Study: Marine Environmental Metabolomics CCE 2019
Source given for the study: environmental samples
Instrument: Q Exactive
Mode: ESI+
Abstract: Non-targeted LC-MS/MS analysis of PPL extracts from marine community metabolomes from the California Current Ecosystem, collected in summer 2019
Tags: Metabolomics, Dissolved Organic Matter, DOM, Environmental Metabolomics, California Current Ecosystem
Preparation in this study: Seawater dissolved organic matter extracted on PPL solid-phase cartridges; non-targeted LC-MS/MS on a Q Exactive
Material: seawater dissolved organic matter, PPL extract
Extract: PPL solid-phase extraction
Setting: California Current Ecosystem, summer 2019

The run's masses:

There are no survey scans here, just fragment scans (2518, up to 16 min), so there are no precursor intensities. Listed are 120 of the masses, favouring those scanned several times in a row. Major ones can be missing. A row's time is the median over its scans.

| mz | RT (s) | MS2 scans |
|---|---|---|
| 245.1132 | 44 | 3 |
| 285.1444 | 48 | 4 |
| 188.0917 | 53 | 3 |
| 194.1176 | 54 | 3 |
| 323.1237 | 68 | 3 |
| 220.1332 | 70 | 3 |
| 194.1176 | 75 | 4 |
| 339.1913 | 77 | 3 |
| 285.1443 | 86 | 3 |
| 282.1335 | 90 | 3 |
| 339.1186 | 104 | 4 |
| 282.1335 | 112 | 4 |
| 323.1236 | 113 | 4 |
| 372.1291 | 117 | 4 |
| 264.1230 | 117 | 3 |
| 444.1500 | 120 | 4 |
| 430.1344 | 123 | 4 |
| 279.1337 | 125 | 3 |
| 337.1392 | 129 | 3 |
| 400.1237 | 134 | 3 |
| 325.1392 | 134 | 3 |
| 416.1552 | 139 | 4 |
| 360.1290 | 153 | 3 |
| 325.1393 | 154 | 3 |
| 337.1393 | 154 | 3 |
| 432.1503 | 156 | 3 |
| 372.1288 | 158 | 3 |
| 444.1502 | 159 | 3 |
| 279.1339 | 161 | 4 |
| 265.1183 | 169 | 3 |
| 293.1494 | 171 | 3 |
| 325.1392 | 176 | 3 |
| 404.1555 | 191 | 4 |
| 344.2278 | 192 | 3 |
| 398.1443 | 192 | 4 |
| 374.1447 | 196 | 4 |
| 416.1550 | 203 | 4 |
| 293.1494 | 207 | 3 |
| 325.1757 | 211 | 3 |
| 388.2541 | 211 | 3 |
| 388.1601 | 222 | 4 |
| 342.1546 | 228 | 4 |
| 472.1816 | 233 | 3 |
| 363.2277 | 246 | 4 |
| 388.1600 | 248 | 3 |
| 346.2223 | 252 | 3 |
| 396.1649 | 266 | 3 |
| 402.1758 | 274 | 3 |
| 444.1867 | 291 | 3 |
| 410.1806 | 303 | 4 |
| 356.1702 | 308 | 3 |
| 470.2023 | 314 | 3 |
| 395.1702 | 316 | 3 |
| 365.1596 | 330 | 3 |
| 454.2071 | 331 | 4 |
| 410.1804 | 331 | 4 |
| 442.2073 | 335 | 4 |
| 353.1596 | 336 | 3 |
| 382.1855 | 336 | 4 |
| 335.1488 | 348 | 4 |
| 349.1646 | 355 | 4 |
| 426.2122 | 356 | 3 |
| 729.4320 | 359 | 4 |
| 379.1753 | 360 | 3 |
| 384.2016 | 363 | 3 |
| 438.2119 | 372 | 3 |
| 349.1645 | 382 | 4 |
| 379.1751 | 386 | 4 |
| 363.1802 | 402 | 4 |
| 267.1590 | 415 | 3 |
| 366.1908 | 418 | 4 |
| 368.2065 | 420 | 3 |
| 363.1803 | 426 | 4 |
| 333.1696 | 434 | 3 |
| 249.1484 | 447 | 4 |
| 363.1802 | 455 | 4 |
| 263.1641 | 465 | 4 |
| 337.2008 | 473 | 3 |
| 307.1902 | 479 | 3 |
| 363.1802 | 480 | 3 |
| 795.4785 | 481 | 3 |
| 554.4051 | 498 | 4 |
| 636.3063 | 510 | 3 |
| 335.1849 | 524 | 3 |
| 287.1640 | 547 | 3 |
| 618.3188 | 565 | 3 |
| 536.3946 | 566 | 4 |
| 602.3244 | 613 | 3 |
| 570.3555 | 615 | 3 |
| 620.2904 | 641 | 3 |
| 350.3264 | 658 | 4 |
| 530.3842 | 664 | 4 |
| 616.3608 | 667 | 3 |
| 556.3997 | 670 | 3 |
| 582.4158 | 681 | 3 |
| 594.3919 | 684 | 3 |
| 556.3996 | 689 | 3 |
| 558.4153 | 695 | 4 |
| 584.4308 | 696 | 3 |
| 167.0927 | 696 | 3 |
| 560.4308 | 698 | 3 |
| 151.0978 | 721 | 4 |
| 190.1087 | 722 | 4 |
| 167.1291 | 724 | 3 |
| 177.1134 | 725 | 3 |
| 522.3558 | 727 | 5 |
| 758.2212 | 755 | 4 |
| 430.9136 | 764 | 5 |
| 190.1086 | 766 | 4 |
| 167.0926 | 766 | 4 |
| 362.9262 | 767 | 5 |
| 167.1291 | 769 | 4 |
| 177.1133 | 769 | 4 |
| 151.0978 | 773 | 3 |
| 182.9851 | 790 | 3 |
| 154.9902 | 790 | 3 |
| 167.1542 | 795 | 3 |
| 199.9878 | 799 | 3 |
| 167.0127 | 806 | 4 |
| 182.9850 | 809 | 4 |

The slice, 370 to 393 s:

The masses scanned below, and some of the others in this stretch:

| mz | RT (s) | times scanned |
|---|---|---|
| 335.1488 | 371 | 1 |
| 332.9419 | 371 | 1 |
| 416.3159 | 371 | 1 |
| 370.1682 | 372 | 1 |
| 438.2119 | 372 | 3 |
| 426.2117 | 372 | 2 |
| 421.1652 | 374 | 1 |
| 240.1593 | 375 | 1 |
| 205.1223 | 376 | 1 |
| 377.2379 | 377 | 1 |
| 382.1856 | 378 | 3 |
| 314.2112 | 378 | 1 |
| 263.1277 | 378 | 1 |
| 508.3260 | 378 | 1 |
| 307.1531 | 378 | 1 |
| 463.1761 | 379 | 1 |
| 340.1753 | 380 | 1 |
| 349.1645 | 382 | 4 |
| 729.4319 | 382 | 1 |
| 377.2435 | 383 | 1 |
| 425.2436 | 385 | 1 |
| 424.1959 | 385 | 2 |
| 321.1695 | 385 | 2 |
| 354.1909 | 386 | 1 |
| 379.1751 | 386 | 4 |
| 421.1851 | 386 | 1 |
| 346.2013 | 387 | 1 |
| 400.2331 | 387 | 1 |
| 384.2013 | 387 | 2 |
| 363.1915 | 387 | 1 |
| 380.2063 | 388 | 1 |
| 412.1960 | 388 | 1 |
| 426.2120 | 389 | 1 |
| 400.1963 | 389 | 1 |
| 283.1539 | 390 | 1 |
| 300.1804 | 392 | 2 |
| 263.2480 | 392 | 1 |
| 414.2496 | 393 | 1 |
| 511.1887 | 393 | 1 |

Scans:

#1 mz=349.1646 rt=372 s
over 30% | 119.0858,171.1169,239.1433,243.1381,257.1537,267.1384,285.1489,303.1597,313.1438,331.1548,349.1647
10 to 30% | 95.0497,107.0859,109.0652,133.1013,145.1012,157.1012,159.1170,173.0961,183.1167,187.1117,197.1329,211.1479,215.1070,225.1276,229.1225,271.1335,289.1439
Ion formula C19H25O6+; adduct and structure open. Estimated probability 1.00.
Peak formulas, by exact mass:
  349.1647: precursor
  331.1548: C19H23O5+
  313.1438: C19H21O4+
  303.1597: C18H23O4+
  289.1439: C17H21O4+
  285.1489: C18H21O3+
  271.1335: C17H19O3+
  267.1384: C18H19O2+
  257.1537: C17H21O2+
  243.1381: C16H19O2+
  239.1433: C17H19O+
  229.1225: C15H17O2+
  225.1276: C16H17O+
  215.1070: C14H15O2+
  211.1479: C16H19+
  197.1329: C15H17+
  187.1117: C13H15O+
  183.1167: C14H15+
  173.0961: C12H13O+
  171.1169: C13H15+
  157.1012: C12H13+
  119.0858: C9H11+
  109.0652: C7H9O+
  107.0859: C8H11+
  95.0497: C6H7O+

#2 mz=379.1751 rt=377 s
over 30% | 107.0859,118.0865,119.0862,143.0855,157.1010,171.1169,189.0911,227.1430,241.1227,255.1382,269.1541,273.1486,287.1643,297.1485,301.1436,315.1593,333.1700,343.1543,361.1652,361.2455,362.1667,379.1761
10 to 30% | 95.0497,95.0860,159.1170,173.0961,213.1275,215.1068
Ion C20H27O7+, likely [M+H]+ of C20H26O7; structure open. Estimated probability 0.94.
Peak formulas, by exact mass:
  379.1761: precursor
  361.1652: C20H25O6+
  343.1543: C20H23O5+
  333.1700: C19H25O5+
  315.1593: C19H23O4+
  301.1436: C18H21O4+
  297.1485: C19H21O3+
  287.1643: C18H23O3+
  273.1486: C17H21O3+
  269.1541: C18H21O2+
  255.1382: C17H19O2+
  241.1227: C16H17O2+
  227.1430: C16H19O+
  215.1068: C14H15O2+
  213.1275: C15H17O+
  189.0911: C12H13O2+
  173.0961: C12H13O+
  171.1169: C13H15+
  157.1010: C12H13+
  143.0855: C11H11+
  119.0862: C9H11+
  107.0859: C8H11+
  95.0860: C7H11+
  95.0497: C6H7O+

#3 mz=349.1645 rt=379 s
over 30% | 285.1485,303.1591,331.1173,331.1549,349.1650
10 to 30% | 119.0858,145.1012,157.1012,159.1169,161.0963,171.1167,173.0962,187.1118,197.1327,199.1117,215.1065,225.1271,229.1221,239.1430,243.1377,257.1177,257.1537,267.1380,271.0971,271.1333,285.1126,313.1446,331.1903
Ion C19H25O6+, likely [M+H]+ of C19H24O6; structure open. Estimated probability 0.88.
Peak formulas, by exact mass:
  349.1650: precursor
  331.1549: C19H23O5+
  313.1446: C19H21O4+
  303.1591: C18H23O4+
  285.1485: C18H21O3+
  285.1126: C17H17O4+
  271.1333: C17H19O3+
  271.0971: C16H15O4+
  267.1380: C18H19O2+
  257.1537: C17H21O2+
  257.1177: C16H17O3+
  239.1430: C17H19O+
  229.1221: C15H17O2+
  225.1271: C16H17O+
  215.1065: C14H15O2+
  199.1117: C14H15O+
  197.1327: C15H17+
  187.1118: C13H15O+
  173.0962: C12H13O+
  171.1167: C13H15+
  161.0963: C11H13O+
  157.1012: C12H13+
  119.0858: C9H11+

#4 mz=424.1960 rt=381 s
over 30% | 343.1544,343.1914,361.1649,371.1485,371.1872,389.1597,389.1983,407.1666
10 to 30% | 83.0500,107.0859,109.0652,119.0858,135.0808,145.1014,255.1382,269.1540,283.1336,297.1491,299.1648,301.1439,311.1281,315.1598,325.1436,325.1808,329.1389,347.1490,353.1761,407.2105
Ion C21H30NO8+, likely [M+NH4]+ of C21H26O8; structure open. Estimated probability 0.91.
Peak formulas, by exact mass:
  389.1597: C21H25O7+
  361.1649: C20H25O6+
  347.1490: C19H23O6+
  343.1544: C20H23O5+
  329.1389: C19H21O5+
  325.1436: C20H21O4+
  315.1598: C19H23O4+
  311.1281: C19H19O4+
  301.1439: C18H21O4+
  299.1648: C19H23O3+
  297.1491: C19H21O3+
  283.1336: C18H19O3+
  269.1540: C18H21O2+
  255.1382: C17H19O2+
  135.0808: C9H11O+
  119.0858: C9H11+
  109.0652: C7H9O+
  107.0859: C8H11+
  83.0500: C5H7O+

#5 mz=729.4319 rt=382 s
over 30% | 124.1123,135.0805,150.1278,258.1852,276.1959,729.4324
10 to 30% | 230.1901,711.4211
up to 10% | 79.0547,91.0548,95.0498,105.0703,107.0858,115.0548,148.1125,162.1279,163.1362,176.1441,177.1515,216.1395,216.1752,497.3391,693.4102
Tentative composition C40H61N2O10+. Estimated probability 0.56.
Peak formulas, by exact mass:
  729.4324: precursor
  497.3391: C30H45N2O4+
  276.1959: C17H26NO2+
  258.1852: C17H24NO+
  230.1901: C16H24N+
  162.1279: C11H16N+
  150.1278: C10H16N+
  135.0805: C9H11O+
  124.1123: C8H14N+
  107.0858: C8H11+
  95.0498: C6H7O+

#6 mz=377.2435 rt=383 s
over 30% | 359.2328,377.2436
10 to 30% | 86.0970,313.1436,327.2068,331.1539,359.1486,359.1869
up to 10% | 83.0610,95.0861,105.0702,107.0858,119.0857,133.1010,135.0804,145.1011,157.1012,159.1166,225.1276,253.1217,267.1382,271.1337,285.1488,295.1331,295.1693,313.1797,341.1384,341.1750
Ion C21H33N2O4+, likely [M+H]+ of C21H32N2O4; structure open.

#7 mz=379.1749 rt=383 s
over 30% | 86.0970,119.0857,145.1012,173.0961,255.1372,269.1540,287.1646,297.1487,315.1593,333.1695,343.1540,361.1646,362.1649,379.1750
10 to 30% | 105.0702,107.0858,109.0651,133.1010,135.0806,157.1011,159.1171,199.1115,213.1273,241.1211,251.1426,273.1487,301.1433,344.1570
Neutral losses: H2O to 361.1646, 2 H2O to 343.1540, CH2O2 to 333.1695, CH2O2 + H2O to 315.1593. Small ions: 135.0806 C9H11O+, 119.0857 C9H11+, 109.0651 C7H9O+, 107.0858 C8H11+, 105.0702 C8H9+, 86.0970 C5H12N+.

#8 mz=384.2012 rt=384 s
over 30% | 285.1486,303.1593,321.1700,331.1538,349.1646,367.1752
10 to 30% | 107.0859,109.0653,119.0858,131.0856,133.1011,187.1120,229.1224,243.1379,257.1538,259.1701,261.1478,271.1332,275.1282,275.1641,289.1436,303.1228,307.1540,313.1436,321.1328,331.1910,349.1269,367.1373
Ion C19H30NO7+, likely [M+NH4]+ of C19H26O7; structure open. Estimated probability 0.96.
Peak formulas, by exact mass:
  367.1752: C19H27O7+
  349.1646: C19H25O6+
  321.1700: C18H25O5+
  313.1436: C19H21O4+
  307.1540: C17H23O5+
  303.1593: C18H23O4+
  303.1228: C17H19O5+
  289.1436: C17H21O4+
  285.1486: C18H21O3+
  275.1641: C17H23O3+
  275.1282: C16H19O4+
  271.1332: C17H19O3+
  259.1701: C17H23O2+
  257.1538: C17H21O2+
  243.1379: C16H19O2+
  187.1120: C13H15O+
  131.0856: C10H11+
  119.0858: C9H11+
  109.0653: C7H9O+
  107.0859: C8H11+

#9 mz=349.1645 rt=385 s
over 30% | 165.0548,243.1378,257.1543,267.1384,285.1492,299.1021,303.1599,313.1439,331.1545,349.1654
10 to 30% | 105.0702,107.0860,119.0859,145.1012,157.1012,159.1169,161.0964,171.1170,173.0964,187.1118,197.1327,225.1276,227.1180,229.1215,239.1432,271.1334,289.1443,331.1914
Ion formula C19H25O6+; adduct and structure open. Estimated probability 0.99.
Peak formulas, by exact mass:
  349.1654: precursor
  331.1545: C19H23O5+
  313.1439: C19H21O4+
  303.1599: C18H23O4+
  289.1443: C17H21O4+
  285.1492: C18H21O3+
  271.1334: C17H19O3+
  267.1384: C18H19O2+
  257.1543: C17H21O2+
  243.1378: C16H19O2+
  239.1432: C17H19O+
  225.1276: C16H17O+
  197.1327: C15H17+
  187.1118: C13H15O+
  173.0964: C12H13O+
  171.1170: C13H15+
  165.0548: C9H9O3+
  161.0964: C11H13O+
  157.1012: C12H13+
  119.0859: C9H11+
  107.0860: C8H11+
  105.0702: C8H9+

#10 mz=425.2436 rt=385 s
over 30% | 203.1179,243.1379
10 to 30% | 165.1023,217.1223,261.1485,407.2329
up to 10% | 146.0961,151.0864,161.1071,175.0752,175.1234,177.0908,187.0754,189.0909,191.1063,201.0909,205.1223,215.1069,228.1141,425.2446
Ion formula C25H33N2O4+; adduct and structure open. Estimated probability 0.99.
Peak formulas, by exact mass:
  425.2446: precursor
  407.2329: C25H31N2O3+
  261.1485: C16H21O3+
  243.1379: C16H19O2+
  217.1223: C14H17O2+
  203.1179: C12H15N2O+
  201.0909: C13H13O2+
  175.0752: C11H11O2+
  165.1023: C9H13N2O+

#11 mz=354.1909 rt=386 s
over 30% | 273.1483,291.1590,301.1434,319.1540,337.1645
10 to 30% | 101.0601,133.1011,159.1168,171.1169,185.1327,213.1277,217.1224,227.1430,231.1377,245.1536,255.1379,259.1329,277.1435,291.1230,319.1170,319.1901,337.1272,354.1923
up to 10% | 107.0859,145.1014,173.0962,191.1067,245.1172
Ion C18H28NO6+, likely [M+NH4]+ of C18H24O6; structure open. Estimated probability 1.00.
Peak formulas, by exact mass:
  354.1923: precursor
  337.1645: C18H25O6+
  319.1540: C18H23O5+
  301.1434: C18H21O4+
  291.1590: C17H23O4+
  291.1230: C16H19O5+
  277.1435: C16H21O4+
  259.1329: C16H19O3+
  255.1379: C17H19O2+
  245.1536: C16H21O2+
  245.1172: C15H17O3+
  231.1377: C15H19O2+
  227.1430: C16H19O+
  217.1224: C14H17O2+
  213.1277: C15H17O+
  191.1067: C12H15O2+
  185.1327: C14H17+
  173.0962: C12H13O+
  171.1169: C13H15+
  107.0859: C8H11+
  101.0601: C5H9O2+

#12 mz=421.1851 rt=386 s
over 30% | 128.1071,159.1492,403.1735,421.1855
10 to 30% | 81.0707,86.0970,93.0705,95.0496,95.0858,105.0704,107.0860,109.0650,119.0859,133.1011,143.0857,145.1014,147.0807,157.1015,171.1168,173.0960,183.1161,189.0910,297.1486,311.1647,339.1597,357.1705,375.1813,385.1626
Neutral losses: CH2O2 to 375.1813, CH2O2 + H2O to 357.1705. Small ions: 171.1168 C13H15+, 159.1492 C8H19N2O+, 157.1015 C12H13+, 143.0857 C11H11+, 128.1071 C7H14NO+, 119.0859 C9H11+, 109.0650 C7H9O+, 107.0860 C8H11+, 105.0704 C8H9+, 95.0858 C7H11+, 95.0496 C6H7O+, 93.0705 C7H9+, 86.0970 C5H12N+.

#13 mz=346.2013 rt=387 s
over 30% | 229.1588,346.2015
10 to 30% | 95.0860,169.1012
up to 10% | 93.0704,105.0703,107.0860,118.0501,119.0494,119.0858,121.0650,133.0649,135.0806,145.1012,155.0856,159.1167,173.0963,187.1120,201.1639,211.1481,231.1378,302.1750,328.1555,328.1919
Ion formula C20H28NO4+; adduct and structure open. Estimated probability 1.00.
Peak formulas, by exact mass:
  346.2015: precursor
  231.1378: C15H19O2+
  229.1588: C16H21O+
  211.1481: C16H19+
  169.1012: C13H13+
  155.0856: C12H11+
  135.0806: C9H11O+
  133.0649: C9H9O+
  119.0494: C8H7O+
  118.0501: C4H8NO3+
  105.0703: C8H9+
  95.0860: C7H11+

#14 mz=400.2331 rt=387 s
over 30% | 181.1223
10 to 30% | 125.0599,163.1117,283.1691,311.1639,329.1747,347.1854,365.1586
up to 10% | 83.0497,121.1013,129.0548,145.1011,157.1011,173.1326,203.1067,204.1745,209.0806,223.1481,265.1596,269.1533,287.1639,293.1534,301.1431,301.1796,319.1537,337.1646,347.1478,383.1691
Tentative composition C20H34NO7+. Another ion of the same compound would help confirm this. Estimated probability 0.74.
Peak formulas, by exact mass:
  347.1854: C20H27O5+
  337.1646: C18H25O6+
  329.1747: C20H25O4+
  265.1596: C19H21O+
  223.1481: C17H19+
  203.1067: C13H15O2+
  181.1223: C11H17O2+
  173.1326: C13H17+
  163.1117: C11H15O+
  157.1011: C12H13+
  125.0599: C7H9O2+

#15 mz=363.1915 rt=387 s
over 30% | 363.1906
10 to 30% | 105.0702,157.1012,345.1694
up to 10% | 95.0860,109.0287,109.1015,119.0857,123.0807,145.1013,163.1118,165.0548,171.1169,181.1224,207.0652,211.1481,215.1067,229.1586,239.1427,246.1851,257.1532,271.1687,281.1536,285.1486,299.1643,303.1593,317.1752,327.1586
Small ions: 171.1169 C13H15+, 163.1118 C11H15O+, 157.1012 C12H13+, 123.0807 C8H11O+, 119.0857 C9H11+, 109.1015 C8H13+, 109.0287 C6H5O2+, 105.0702 C8H9+, 95.0860 C7H11+.

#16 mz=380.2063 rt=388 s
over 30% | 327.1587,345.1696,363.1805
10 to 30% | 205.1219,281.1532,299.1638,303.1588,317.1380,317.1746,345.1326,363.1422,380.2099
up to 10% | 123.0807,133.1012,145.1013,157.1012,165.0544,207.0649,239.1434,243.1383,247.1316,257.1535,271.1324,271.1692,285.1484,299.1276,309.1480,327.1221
Ion C20H30NO6+, likely [M+NH4]+ of C20H26O6; structure open.

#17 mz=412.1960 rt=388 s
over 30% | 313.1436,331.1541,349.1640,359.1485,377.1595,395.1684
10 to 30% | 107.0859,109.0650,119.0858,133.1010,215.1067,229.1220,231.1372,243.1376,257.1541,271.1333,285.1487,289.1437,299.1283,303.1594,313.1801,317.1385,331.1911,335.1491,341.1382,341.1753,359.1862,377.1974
Ion C20H30NO8+, likely [M+NH4]+ of C20H26O8; structure open. Estimated probability 0.96.
Peak formulas, by exact mass:
  377.1595: C20H25O7+
  335.1491: C18H23O6+
  331.1541: C19H23O5+
  317.1385: C18H21O5+
  313.1436: C19H21O4+
  303.1594: C18H23O4+
  299.1283: C18H19O4+
  289.1437: C17H21O4+
  285.1487: C18H21O3+
  271.1333: C17H19O3+
  257.1541: C17H21O2+
  229.1220: C15H17O2+
  215.1067: C14H15O2+
  119.0858: C9H11+
  109.0650: C7H9O+
  107.0859: C8H11+

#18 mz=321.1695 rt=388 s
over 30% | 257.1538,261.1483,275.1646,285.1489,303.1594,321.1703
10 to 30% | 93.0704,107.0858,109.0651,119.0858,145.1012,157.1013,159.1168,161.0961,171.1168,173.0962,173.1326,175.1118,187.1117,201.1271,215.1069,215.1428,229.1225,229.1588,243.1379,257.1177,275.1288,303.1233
Ion formula C18H25O5+; adduct and structure open. Estimated probability 1.00.
Peak formulas, by exact mass:
  321.1703: precursor
  303.1594: C18H23O4+
  285.1489: C18H21O3+
  275.1646: C17H23O3+
  275.1288: C16H19O4+
  261.1483: C16H21O3+
  257.1538: C17H21O2+
  257.1177: C16H17O3+
  243.1379: C16H19O2+
  229.1588: C16H21O+
  229.1225: C15H17O2+
  215.1428: C15H19O+
  215.1069: C14H15O2+
  201.1271: C14H17O+
  187.1117: C13H15O+
  175.1118: C12H15O+
  173.1326: C13H17+
  173.0962: C12H13O+
  171.1168: C13H15+
  161.0961: C11H13O+
  157.1013: C12H13+
  119.0858: C9H11+
  109.0651: C7H9O+
  107.0858: C8H11+
  93.0704: C7H9+

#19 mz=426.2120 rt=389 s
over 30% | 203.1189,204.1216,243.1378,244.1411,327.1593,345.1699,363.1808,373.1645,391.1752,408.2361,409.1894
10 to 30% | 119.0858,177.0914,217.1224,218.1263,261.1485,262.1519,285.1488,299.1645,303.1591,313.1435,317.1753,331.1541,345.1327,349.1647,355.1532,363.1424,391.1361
Ion C21H32NO8+, likely [M+NH4]+ of C21H28O8; structure open. Estimated probability 0.94.
Peak formulas, by exact mass:
  391.1752: C21H27O7+
  373.1645: C21H25O6+
  363.1808: C20H27O6+
  349.1647: C19H25O6+
  345.1699: C20H25O5+
  331.1541: C19H23O5+
  327.1593: C20H23O4+
  317.1753: C19H25O4+
  313.1435: C19H21O4+
  303.1591: C18H23O4+
  299.1645: C19H23O3+
  285.1488: C18H21O3+
  261.1485: C16H21O3+
  243.1378: C16H19O2+
  217.1224: C14H17O2+
  177.0914: C11H13O2+
  119.0858: C9H11+

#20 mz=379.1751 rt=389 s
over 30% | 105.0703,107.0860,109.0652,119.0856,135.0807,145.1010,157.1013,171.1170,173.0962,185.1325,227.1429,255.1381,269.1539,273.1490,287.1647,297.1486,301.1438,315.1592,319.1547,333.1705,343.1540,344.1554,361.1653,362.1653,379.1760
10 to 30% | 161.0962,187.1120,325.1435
Ion formula C20H27O7+; adduct and structure open. Estimated probability 1.00.
Peak formulas, by exact mass:
  379.1760: precursor
  361.1653: C20H25O6+
  343.1540: C20H23O5+
  333.1705: C19H25O5+
  325.1435: C20H21O4+
  319.1547: C18H23O5+
  315.1592: C19H23O4+
  301.1438: C18H21O4+
  297.1486: C19H21O3+
  287.1647: C18H23O3+
  273.1490: C17H21O3+
  269.1539: C18H21O2+
  255.1381: C17H19O2+
  227.1429: C16H19O+
  187.1120: C13H15O+
  185.1325: C14H17+
  173.0962: C12H13O+
  171.1170: C13H15+
  161.0962: C11H13O+
  157.1013: C12H13+
  135.0807: C9H11O+
  119.0856: C9H11+
  109.0652: C7H9O+
  107.0860: C8H11+
  105.0703: C8H9+

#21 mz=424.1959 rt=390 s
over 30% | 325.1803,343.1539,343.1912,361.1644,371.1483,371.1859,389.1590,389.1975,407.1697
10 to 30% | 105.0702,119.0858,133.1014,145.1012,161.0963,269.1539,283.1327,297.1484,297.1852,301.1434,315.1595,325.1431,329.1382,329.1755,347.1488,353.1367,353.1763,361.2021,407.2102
Ion C21H30NO8+, likely [M+NH4]+ of C21H26O8; structure open.

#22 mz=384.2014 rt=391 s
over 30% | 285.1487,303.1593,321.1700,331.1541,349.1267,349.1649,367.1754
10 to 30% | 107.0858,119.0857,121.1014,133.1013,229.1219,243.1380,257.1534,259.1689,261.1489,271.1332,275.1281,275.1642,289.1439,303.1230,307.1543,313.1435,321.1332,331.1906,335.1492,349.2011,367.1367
Ion C19H30NO7+, likely [M+NH4]+ of C19H26O7; structure open. Estimated probability 0.96.
Peak formulas, by exact mass:
  367.1754: C19H27O7+
  349.1649: C19H25O6+
  335.1492: C18H23O6+
  331.1541: C19H23O5+
  321.1700: C18H25O5+
  321.1332: C17H21O6+
  313.1435: C19H21O4+
  307.1543: C17H23O5+
  303.1593: C18H23O4+
  303.1230: C17H19O5+
  289.1439: C17H21O4+
  285.1487: C18H21O3+
  275.1642: C17H23O3+
  275.1281: C16H19O4+
  271.1332: C17H19O3+
  261.1489: C16H21O3+
  257.1534: C17H21O2+
  243.1380: C16H19O2+
  121.1014: C9H13+
  119.0857: C9H11+
  107.0858: C8H11+

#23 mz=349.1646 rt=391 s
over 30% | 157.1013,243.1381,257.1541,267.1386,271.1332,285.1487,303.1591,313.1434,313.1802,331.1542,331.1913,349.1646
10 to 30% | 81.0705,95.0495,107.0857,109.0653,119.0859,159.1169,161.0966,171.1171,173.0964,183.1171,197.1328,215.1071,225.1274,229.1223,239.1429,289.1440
Ion formula C19H25O6+; adduct and structure open. Estimated probability 1.00.
Peak formulas, by exact mass:
  349.1646: precursor
  331.1542: C19H23O5+
  313.1434: C19H21O4+
  303.1591: C18H23O4+
  289.1440: C17H21O4+
  285.1487: C18H21O3+
  271.1332: C17H19O3+
  267.1386: C18H19O2+
  257.1541: C17H21O2+
  243.1381: C16H19O2+
  239.1429: C17H19O+
  229.1223: C15H17O2+
  225.1274: C16H17O+
  215.1071: C14H15O2+
  197.1328: C15H17+
  183.1171: C14H15+
  173.0964: C12H13O+
  171.1171: C13H15+
  161.0966: C11H13O+
  157.1013: C12H13+
  119.0859: C9H11+
  109.0653: C7H9O+
  107.0857: C8H11+
  95.0495: C6H7O+
  81.0705: C6H9+

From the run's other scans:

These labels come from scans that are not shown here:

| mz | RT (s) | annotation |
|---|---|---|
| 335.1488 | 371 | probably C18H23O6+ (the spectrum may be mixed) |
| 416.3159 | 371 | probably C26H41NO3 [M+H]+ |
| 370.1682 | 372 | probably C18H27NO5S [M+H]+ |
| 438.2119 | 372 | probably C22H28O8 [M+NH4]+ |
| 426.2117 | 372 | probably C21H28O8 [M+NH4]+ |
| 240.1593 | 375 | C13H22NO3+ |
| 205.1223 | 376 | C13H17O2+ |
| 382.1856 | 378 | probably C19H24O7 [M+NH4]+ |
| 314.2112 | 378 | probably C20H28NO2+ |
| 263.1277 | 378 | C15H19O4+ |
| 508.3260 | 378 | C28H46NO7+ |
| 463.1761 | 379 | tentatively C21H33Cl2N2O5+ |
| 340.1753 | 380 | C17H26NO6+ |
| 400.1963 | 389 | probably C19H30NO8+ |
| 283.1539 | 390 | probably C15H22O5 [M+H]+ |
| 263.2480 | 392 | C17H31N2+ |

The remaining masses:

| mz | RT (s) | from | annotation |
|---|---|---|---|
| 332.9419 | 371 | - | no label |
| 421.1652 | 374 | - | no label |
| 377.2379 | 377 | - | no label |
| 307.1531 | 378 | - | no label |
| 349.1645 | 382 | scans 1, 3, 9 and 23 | probably C19H24O6 [M+H]+ |
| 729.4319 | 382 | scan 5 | tentatively C40H61N2O10+ |
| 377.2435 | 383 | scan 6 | probably C21H32N2O4 [M+H]+ |
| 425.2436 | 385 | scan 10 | C25H33N2O4+ |
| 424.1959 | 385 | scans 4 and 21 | probably C21H26O8 [M+NH4]+ |
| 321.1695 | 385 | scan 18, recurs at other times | C18H25O5+ (perhaps background, or a peak's tail) |
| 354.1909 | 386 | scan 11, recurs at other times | probably C18H24O6 [M+NH4]+ (perhaps background, or a peak's tail) |
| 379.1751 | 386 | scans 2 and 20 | probably C20H26O7 [M+H]+ |
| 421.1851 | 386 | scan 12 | no label |
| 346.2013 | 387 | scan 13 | C20H28NO4+ |
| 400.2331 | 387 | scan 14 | tentatively C20H34NO7+ |
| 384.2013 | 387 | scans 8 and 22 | probably C19H26O7 [M+NH4]+ |
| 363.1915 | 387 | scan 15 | no label |
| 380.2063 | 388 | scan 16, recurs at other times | probably C20H26O6 [M+NH4]+ (perhaps background, or a peak's tail) |
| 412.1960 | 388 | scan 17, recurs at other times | probably C20H26O8 [M+NH4]+ (perhaps background, or a peak's tail) |
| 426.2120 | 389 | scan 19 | probably C21H28O8 [M+NH4]+ |
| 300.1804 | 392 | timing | probably [M+NH4]+ of the molecule that gives 283.1539 (C15H22O5) |
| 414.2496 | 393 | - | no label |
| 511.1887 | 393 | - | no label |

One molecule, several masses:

- At 390 s, 2 masses probably come from one molecule, C15H22O5: 283.1539 [M+H]+ and 300.1804 [M+NH4]+.